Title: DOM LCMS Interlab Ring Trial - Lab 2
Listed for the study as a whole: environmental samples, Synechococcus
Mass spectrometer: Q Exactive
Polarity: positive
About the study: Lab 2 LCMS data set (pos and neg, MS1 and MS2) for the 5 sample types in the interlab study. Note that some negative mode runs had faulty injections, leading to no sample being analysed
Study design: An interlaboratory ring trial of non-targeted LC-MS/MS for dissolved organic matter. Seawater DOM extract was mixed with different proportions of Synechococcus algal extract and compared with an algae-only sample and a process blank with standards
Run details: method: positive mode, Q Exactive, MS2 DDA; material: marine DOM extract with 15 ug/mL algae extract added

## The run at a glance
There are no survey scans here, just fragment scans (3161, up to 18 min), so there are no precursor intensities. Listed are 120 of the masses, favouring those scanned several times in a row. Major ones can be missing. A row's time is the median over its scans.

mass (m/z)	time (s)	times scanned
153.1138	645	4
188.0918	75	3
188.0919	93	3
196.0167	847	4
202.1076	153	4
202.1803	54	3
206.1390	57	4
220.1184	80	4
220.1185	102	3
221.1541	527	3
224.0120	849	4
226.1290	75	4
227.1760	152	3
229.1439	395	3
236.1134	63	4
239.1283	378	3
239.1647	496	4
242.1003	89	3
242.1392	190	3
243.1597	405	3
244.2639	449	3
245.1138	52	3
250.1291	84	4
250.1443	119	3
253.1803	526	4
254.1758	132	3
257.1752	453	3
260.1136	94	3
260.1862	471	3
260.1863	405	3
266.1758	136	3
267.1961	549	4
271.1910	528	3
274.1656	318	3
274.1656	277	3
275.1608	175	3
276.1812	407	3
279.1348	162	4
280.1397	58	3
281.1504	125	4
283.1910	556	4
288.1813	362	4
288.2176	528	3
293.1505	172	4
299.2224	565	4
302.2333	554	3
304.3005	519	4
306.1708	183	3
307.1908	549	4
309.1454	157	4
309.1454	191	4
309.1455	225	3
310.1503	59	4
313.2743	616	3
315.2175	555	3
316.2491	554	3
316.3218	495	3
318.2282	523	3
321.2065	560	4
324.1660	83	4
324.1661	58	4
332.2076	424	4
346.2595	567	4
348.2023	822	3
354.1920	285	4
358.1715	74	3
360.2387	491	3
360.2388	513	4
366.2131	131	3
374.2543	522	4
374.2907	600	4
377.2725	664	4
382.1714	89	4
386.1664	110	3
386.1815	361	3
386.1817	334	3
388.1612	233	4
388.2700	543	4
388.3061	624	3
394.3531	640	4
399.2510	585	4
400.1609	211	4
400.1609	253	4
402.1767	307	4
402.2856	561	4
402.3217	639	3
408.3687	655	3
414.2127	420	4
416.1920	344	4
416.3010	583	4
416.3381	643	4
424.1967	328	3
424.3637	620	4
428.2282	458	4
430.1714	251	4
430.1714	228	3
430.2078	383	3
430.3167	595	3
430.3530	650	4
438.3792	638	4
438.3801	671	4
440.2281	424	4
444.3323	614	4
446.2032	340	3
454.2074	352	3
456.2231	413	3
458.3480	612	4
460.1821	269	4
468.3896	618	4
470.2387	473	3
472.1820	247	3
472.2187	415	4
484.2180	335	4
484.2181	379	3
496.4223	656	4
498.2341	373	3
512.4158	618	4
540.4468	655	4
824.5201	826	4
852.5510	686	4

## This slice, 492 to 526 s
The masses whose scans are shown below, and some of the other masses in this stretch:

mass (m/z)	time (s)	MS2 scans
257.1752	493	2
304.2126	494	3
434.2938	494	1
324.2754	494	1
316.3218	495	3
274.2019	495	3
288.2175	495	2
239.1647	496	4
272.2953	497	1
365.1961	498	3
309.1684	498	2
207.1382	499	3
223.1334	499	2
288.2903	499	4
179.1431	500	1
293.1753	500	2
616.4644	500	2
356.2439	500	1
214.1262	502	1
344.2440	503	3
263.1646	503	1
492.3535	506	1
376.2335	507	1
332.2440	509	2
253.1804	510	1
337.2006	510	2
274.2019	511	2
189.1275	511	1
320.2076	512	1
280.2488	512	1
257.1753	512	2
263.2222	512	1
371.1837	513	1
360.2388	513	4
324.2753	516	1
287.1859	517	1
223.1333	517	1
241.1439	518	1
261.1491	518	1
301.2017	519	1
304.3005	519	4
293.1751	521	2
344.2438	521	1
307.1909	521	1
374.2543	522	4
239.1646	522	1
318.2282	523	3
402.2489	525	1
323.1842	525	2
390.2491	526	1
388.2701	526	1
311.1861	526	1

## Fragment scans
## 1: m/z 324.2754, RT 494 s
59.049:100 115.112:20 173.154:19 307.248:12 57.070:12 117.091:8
Likely formula C16H34O5 ([M+NH4]+, ion C16H38NO5+). Likely class: Organooxygen compounds.
Peaks: 57.070: C4H9+; 59.049: C3H7O+; 115.112: C7H15O+; 117.091: C6H13O2+; 173.154: C10H21O2+; 307.248: C16H35O5+ (loss of NH3)

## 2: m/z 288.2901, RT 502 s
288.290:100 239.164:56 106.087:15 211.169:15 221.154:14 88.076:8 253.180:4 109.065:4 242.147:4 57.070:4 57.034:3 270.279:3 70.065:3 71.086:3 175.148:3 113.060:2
Ion formula C17H38NO2+; adduct and structure open.

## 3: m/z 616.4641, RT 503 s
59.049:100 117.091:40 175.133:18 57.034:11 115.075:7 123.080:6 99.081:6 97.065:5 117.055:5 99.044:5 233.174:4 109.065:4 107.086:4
[M+NH4]+ of C30H62O11, probably PPG (10), CC(O)COC(C)COC(C)COC(C)COC(C)COC(C)COC(C)COC(C)COC(C)COC(C)CO. Likely class: Organooxygen compounds.
Candidates for C30H62O11 [M+NH4]+, with the chance of each: PPG (10), CC(O)COC(C)COC(C)COC(C)COC(C)COC(C)COC(C)COC(C)COC(C)COC(C)CO, p=0.77; CC(O)COC(C)COC(C)COC(C)COC(C)COCC(C)OCC(C)OCC(C)OCC(C)OCC(C)O, p=0.06; something else, p=0.17
Peaks: 57.034: C3H5O+; 59.049: C3H7O+; 97.065: C6H9O+; 99.044: C5H7O2+; 99.081: C6H11O+; 107.086: C8H11+; 109.065: C7H9O+; 115.075: C6H11O2+; 117.055: C5H9O3+; 117.091: C6H13O2+; 175.133: C9H19O3+; 233.174: C12H25O4+

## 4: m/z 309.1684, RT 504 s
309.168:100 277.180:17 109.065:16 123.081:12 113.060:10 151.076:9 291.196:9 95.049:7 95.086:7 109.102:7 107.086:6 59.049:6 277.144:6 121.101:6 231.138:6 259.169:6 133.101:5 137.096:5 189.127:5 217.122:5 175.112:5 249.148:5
Likely formula C15H26O5 ([M+Na]+, ion C15H26NaO5+). This ion alone may not settle the call.
Peaks: 59.049: C3H7O+; 95.049: C6H7O+; 95.086: C7H11+; 107.086: C8H11+; 109.065: C7H9O+; 109.102: C8H13+; 113.060: C6H9O2+; 121.101: C9H13+; 133.101: C10H13+; 137.096: C9H13O+; 151.076: C9H11O2+; 175.112: C12H15O+; 189.127: C13H17O+; 217.122: C14H17O2+; 231.138: C15H19O2+; 309.168: C15H26NaO5+ precursor

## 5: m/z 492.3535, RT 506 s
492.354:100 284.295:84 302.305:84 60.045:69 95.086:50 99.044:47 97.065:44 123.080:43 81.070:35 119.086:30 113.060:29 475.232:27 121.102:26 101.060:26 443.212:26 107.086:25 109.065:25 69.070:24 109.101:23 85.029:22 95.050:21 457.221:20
Ion formula probably C25H50NO8+.
Peaks: 60.045: C2H6NO+; 69.070: C5H9+; 81.070: C6H9+; 85.029: C4H5O2+; 95.050: C6H7O+; 95.086: C7H11+; 97.065: C6H9O+; 99.044: C5H7O2+; 101.060: C5H9O2+; 107.086: C8H11+; 109.065: C7H9O+; 109.101: C8H13+; 113.060: C6H9O2+; 119.086: C9H11+; 121.102: C9H13+; 284.295: C18H38NO+; 302.305: C18H40NO2+; 492.354: C25H50NO8+ precursor

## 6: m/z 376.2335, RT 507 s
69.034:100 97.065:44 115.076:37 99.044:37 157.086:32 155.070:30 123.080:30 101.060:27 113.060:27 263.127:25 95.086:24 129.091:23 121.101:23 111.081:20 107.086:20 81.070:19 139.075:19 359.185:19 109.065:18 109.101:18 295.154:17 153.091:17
Ion formula probably C18H34NO7+.
Peaks: 69.034: C4H5O+; 81.070: C6H9+; 95.086: C7H11+; 97.065: C6H9O+; 99.044: C5H7O2+; 101.060: C5H9O2+; 107.086: C8H11+; 109.065: C7H9O+; 109.101: C8H13+; 111.081: C7H11O+; 113.060: C6H9O2+; 115.076: C6H11O2+; 121.101: C9H13+; 129.091: C7H13O2+; 139.075: C8H11O2+; 153.091: C9H13O2+; 155.070: C8H11O3+; 157.086: C8H13O3+; 295.154: C16H23O5+

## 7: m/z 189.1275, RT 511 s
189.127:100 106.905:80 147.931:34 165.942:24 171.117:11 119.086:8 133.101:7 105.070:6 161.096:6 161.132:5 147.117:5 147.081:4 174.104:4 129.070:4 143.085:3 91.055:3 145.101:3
Ion formula probably C13H17O+.

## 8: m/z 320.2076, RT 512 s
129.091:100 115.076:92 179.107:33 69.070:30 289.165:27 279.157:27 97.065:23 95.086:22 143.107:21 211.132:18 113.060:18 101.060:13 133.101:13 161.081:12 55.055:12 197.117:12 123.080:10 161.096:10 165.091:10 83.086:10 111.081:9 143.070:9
Likely formula C15H26O6 ([M+NH4]+, ion C15H30NO6+).
Peaks: 55.055: C4H7+; 69.070: C5H9+; 83.086: C6H11+; 95.086: C7H11+; 97.065: C6H9O+; 101.060: C5H9O2+; 111.081: C7H11O+; 113.060: C6H9O2+; 115.076: C6H11O2+; 129.091: C7H13O2+; 133.101: C10H13+; 143.070: C7H11O3+; 143.107: C8H15O2+; 161.081: C7H13O4+; 161.096: C11H13O+; 165.091: C10H13O2+; 211.132: C12H19O3+; 289.165: C14H25O6+ (loss of CH5N)

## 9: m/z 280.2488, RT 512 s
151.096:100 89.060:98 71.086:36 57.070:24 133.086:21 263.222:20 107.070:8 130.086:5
[M+NH4]+ of C14H30O4; best candidate, uncertain: 2-[2-(2-octoxyethoxy)ethoxy]ethanol, CCCCCCCCOCCOCCOCCO. Likely class: Organooxygen compounds.
Candidates for C14H30O4 [M+NH4]+, with the chance of each: 2-[2-(2-octoxyethoxy)ethoxy]ethanol, CCCCCCCCOCCOCCOCCO, p=0.58; 2-[2-[2-(2-ethylhexoxy)ethoxy]ethoxy]ethanol, CCCCC(CC)COCCOCCOCCO, p=0.03; something else, p=0.39
Peaks: 57.070: C4H9+; 71.086: C5H11+; 107.070: C4H11O3+; 151.096: C6H15O4+; 263.222: C14H31O4+ (loss of NH3)

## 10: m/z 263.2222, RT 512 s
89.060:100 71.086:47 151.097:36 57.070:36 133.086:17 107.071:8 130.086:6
Appears at about the same time as scan 9, and the two masses fit one molecule, C14H30O4, as [M+NH4]+ there and [M+H]+ here. [M+H]+ of C14H30O4, probably 2-[2-(2-octoxyethoxy)ethoxy]ethanol, CCCCCCCCOCCOCCOCCO. Likely class: Organooxygen compounds.
Candidates for C14H30O4 [M+H]+, with the chance of each: 2-[2-(2-octoxyethoxy)ethoxy]ethanol, CCCCCCCCOCCOCCOCCO, p=0.70; 2-[2-[2-(2-ethylhexoxy)ethoxy]ethoxy]ethanol, CCCCC(CC)COCCOCCOCCO, p=0.04; something else, p=0.26
Peaks: 57.070: C4H9+ (piece *CCCC); 71.086: C5H11+ (piece *CCCCC); 107.071: C4H11O3+ (piece *OCCOCCO); 151.097: C6H15O4+ (piece *OCCOCCOCCO)

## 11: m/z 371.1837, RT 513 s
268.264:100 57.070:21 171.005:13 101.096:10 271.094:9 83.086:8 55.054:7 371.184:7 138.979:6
Ion formula probably C15H32O8P+. Much of the strong signal is not assigned to this ion.

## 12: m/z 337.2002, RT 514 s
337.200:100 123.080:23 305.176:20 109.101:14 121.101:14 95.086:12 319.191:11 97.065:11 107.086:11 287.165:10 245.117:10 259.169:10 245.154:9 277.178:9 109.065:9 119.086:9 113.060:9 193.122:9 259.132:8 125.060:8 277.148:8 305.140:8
Ion formula probably C19H29O5+. This scan alone may not settle the call.
Peaks: 95.086: C7H11+; 97.065: C6H9O+; 107.086: C8H11+; 109.065: C7H9O+; 109.101: C8H13+; 113.060: C6H9O2+; 119.086: C9H11+; 121.101: C9H13+; 125.060: C7H9O2+; 193.122: C12H17O2+; 245.154: C16H21O2+ (loss of C3H8O3); 259.169: C17H23O2+ (loss of C2H6O3); 287.165: C18H23O3+; 305.176: C18H25O4+ (loss of CH4O); 319.191: C19H27O4+ (loss of H2O); 337.200: C19H29O5+ precursor

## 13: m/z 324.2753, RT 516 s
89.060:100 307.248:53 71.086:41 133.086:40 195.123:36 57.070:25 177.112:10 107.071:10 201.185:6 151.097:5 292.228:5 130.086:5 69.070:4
[M+NH4]+ of C16H34O5; best candidate, uncertain: CCCCCCCCOCCOCCOCCOCCO.
Candidates for C16H34O5 [M+NH4]+, with the chance of each: CCCCCCCCOCCOCCOCCOCCO, p=0.64; something else, p=0.36
Peaks: 57.070: C4H9+; 69.070: C5H9+; 71.086: C5H11+; 89.060: C4H9O2+; 107.071: C4H11O3+; 133.086: C6H13O3+; 151.097: C6H15O4+; 177.112: C8H17O4+; 195.123: C8H19O5+; 307.248: C16H35O5+ (loss of NH3)

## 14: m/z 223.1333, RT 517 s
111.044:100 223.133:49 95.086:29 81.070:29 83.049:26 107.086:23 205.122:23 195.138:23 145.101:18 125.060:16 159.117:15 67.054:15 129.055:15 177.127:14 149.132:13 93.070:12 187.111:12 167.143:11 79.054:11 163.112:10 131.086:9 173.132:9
Ion formula C13H19O3+; adduct and structure open.
Peaks: 67.054: C5H7+; 79.054: C6H7+; 81.070: C6H9+; 83.049: C5H7O+; 93.070: C7H9+; 95.086: C7H11+; 107.086: C8H11+; 111.044: C6H7O2+; 125.060: C7H9O2+ (loss of C6H10O); 129.055: C6H9O3+ (loss of C7H10); 131.086: C10H11+ (loss of C3H8O3); 145.101: C11H13+ (loss of C2H6O3); 149.132: C11H17+ (loss of C2H2O3); 159.117: C12H15+ (loss of CH2O2 + H2O); 163.112: C11H15O+ (loss of C2H4O2); 167.143: C11H19O+ (loss of C2O2); 177.127: C12H17O+ (loss of CH2O2); 187.111: C13H15O+ (loss of 2 H2O); 195.138: C12H19O2+ (loss of CO); 205.122: C13H17O2+ (loss of H2O); 223.133: C13H19O3+ precursor

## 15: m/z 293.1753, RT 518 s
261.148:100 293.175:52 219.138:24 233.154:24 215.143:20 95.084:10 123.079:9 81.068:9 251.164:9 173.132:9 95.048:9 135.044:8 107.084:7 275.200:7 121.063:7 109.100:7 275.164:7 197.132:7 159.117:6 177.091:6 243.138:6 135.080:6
Ion formula C17H25O4+; adduct and structure open.
Peaks: 135.044: C8H7O2+; 135.080: C9H11O+; 159.117: C12H15+; 173.132: C13H17+; 177.091: C11H13O2+; 197.132: C15H17+; 215.143: C15H19O+ (loss of C2H6O3); 219.138: C14H19O2+ (loss of C3H6O2); 233.154: C15H21O2+ (loss of C2H4O2); 243.138: C16H19O2+; 251.164: C15H23O3+ (loss of C2H2O); 261.148: C16H21O3+ (loss of CH4O); 275.164: C17H23O3+ (loss of H2O); 293.175: C17H25O4+ precursor

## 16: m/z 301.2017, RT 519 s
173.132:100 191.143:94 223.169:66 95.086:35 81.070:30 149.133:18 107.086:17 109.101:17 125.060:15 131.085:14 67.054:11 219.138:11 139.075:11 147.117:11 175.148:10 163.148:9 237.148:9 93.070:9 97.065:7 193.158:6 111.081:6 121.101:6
Likely formula C16H28O5 ([M+H]+, ion C16H29O5+).
Peaks: 67.054: C5H7+; 81.070: C6H9+; 93.070: C7H9+; 95.086: C7H11+; 97.065: C6H9O+; 107.086: C8H11+; 109.101: C8H13+; 111.081: C7H11O+; 121.101: C9H13+; 125.060: C7H9O2+; 131.085: C10H11+; 139.075: C8H11O2+; 147.117: C11H15+; 149.133: C11H17+; 163.148: C12H19+; 173.132: C13H17+; 175.148: C13H19+; 191.143: C13H19O+; 193.158: C13H21O+; 219.138: C14H19O2+; 223.169: C14H23O2+ (loss of C2H6O3); 237.148: C14H21O3+

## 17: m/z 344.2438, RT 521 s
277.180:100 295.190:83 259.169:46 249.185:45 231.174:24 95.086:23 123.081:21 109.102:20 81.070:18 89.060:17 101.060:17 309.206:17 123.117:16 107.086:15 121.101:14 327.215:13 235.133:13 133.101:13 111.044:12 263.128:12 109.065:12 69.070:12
Ion formula C18H34NO5+; adduct and structure open.
Peaks: 69.070: C5H9+; 81.070: C6H9+; 95.086: C7H11+; 101.060: C5H9O2+; 107.086: C8H11+; 109.065: C7H9O+; 109.102: C8H13+; 111.044: C6H7O2+; 121.101: C9H13+; 123.117: C9H15+; 133.101: C10H13+; 231.174: C16H23O+; 249.185: C16H25O2+; 259.169: C17H23O2+; 277.180: C17H25O3+; 295.190: C17H27O4+; 309.206: C18H29O4+ (loss of H2O + NH3)

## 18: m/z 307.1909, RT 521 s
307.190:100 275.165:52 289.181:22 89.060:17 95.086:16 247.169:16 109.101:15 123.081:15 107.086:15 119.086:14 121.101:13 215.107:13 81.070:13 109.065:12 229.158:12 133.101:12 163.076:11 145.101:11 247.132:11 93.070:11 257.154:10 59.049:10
Ion formula C18H27O4+; adduct and structure open. May be an in-source fragment.
Peaks: 59.049: C3H7O+; 81.070: C6H9+; 93.070: C7H9+; 95.086: C7H11+; 107.086: C8H11+; 109.065: C7H9O+; 109.101: C8H13+; 119.086: C9H11+; 121.101: C9H13+; 133.101: C10H13+; 145.101: C11H13+; 163.076: C10H11O2+; 229.158: C16H21O+ (loss of C2H6O3); 247.132: C15H19O3+ (loss of C3H8O); 247.169: C16H23O2+ (loss of C2H4O2); 257.154: C17H21O2+; 275.165: C17H23O3+ (loss of CH4O); 289.181: C18H25O3+ (loss of H2O); 307.190: C18H27O4+ precursor

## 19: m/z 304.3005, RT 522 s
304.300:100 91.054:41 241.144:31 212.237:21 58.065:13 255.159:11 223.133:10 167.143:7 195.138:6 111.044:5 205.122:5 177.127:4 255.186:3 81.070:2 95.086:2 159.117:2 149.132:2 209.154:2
Benzododecinium, CCCCCCCCCCCC[N+](C)(C)Cc1ccccc1 or a close isomer (C21H38N, [M]+).
Candidates for C21H38N [M]+, with the chance of each: Benzododecinium, CCCCCCCCCCCC[N+](C)(C)Cc1ccccc1, p=0.13; something else, p=0.87
Peaks: 58.065: C3H8N+; 81.070: C6H9+; 91.054: C7H7+; 95.086: C7H11+; 149.132: C11H17+; 159.117: C12H15+; 212.237: C14H30N+ (loss of C7H8); 304.300: C21H38N+ precursor

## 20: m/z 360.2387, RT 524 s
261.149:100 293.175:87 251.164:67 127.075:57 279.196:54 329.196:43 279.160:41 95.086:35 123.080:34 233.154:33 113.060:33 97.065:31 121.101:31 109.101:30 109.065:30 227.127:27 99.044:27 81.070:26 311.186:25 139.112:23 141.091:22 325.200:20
Likely formula C18H30O6 ([M+NH4]+, ion C18H34NO6+).
Peaks: 81.070: C6H9+; 95.086: C7H11+; 97.065: C6H9O+; 99.044: C5H7O2+; 109.065: C7H9O+; 109.101: C8H13+; 113.060: C6H9O2+; 121.101: C9H13+; 127.075: C7H11O2+; 139.112: C9H15O+; 141.091: C8H13O2+; 227.127: C12H19O4+; 233.154: C15H21O2+; 251.164: C15H23O3+; 261.149: C16H21O3+; 279.160: C16H23O4+; 279.196: C17H27O3+; 293.175: C17H25O4+; 311.186: C17H27O5+; 325.200: C18H29O5+ (loss of H2O + NH3); 329.196: C17H29O6+ (loss of CH5N)

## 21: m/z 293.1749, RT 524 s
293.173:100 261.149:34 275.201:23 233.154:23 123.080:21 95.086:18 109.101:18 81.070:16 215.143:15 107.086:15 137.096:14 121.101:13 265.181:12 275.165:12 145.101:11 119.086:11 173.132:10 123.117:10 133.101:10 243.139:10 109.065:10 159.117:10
Ion formula C17H25O4+; adduct and structure open.
Peaks: 81.070: C6H9+; 95.086: C7H11+; 107.086: C8H11+; 109.065: C7H9O+; 109.101: C8H13+; 119.086: C9H11+; 121.101: C9H13+; 123.117: C9H15+; 133.101: C10H13+; 137.096: C9H13O+; 145.101: C11H13+; 159.117: C12H15+; 173.132: C13H17+; 215.143: C15H19O+ (loss of C2H6O3); 233.154: C15H21O2+ (loss of C2H4O2); 243.139: C16H19O2+; 261.149: C16H21O3+ (loss of CH4O); 265.181: C16H25O3+ (loss of CO); 275.165: C17H23O3+ (loss of H2O); 293.173: C17H25O4+ precursor

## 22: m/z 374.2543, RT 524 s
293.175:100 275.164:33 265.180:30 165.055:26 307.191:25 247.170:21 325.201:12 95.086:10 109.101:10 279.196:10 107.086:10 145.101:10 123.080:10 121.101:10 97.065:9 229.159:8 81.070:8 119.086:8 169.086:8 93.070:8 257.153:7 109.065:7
Likely formula C19H32O6 ([M+NH4]+, ion C19H36NO6+).
Peaks: 81.070: C6H9+; 93.070: C7H9+; 95.086: C7H11+; 97.065: C6H9O+; 107.086: C8H11+; 109.065: C7H9O+; 109.101: C8H13+; 119.086: C9H11+; 121.101: C9H13+; 145.101: C11H13+; 165.055: C9H9O3+; 169.086: C9H13O3+; 229.159: C16H21O+; 247.170: C16H23O2+; 257.153: C17H21O2+; 265.180: C16H25O3+; 275.164: C17H23O3+; 279.196: C17H27O3+; 293.175: C17H25O4+; 307.191: C18H27O4+; 325.201: C18H29O5+

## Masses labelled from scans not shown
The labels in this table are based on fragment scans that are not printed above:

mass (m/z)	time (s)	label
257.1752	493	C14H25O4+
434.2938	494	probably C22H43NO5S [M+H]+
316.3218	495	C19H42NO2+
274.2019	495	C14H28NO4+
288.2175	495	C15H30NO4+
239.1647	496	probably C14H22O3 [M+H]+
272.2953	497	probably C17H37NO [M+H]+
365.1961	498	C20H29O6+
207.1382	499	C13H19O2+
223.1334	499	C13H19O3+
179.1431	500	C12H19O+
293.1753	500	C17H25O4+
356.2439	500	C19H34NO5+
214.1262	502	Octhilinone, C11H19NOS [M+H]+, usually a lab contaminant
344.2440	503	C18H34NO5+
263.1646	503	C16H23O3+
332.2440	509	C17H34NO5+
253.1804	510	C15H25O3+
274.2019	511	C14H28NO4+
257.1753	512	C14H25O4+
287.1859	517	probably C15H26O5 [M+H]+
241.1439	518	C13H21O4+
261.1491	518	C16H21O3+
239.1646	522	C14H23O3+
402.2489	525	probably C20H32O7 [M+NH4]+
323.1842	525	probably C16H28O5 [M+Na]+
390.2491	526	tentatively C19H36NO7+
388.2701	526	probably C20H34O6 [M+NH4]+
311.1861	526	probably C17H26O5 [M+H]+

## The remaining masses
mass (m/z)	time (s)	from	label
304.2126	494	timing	probably [M+NH4]+ of the molecule that gives 309.1684 (C15H26O5)
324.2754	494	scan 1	probably C16H34O5 [M+NH4]+
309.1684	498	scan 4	probably C15H26O5 [M+Na]+
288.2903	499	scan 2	probably C17H38NO2+
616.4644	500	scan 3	likely PPG (10), C30H62O11 [M+NH4]+, usually a lab contaminant
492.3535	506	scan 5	tentatively C25H50NO8+
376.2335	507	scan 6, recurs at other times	tentatively C18H34NO7+ (perhaps background, or a peak's tail)
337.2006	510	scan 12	tentatively C19H29O5+
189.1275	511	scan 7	tentatively C13H17O+
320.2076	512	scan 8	probably C15H26O6 [M+NH4]+
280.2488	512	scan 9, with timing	probably [M+NH4]+ of the molecule that gives 263.2222 (likely 2-[2-(2-octoxyethoxy)ethoxy]ethanol), usually a lab contaminant
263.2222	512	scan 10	likely 2-[2-(2-octoxyethoxy)ethoxy]ethanol, C14H30O4 [M+H]+, usually a lab contaminant
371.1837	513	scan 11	tentatively C15H32O8P+ (the spectrum may be mixed)
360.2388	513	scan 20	probably C18H30O6 [M+NH4]+
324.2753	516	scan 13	tentatively CCCCCCCCOCCOCCOCCOCCO, C16H34O5 [M+NH4]+, usually a lab contaminant
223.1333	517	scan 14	C13H19O3+
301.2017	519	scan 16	probably C16H28O5 [M+H]+
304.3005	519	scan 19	Benzododecinium or an isomer, C21H38N [M]+, usually a lab contaminant
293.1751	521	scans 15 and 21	C17H25O4+
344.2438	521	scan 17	C18H34NO5+
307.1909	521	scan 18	C18H27O4+
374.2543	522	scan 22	probably C19H32O6 [M+NH4]+
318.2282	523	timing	probably [M+NH4]+ of the molecule that gives 301.2017 (C16H28O5)

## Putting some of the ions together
- At 498 s, 2 masses probably come from one molecule, C15H26O5: 309.1684 [M+Na]+ and 304.2126 [M+NH4]+.
- At 512 s, 2 masses probably come from one molecule, likely 2-[2-(2-octoxyethoxy)ethoxy]ethanol (C14H30O4), usually a lab contaminant: 263.2222 [M+H]+ and 280.2488 [M+NH4]+.
- At 519 s, 2 masses probably come from one molecule, C16H28O5: 301.2017 [M+H]+ and 318.2282 [M+NH4]+.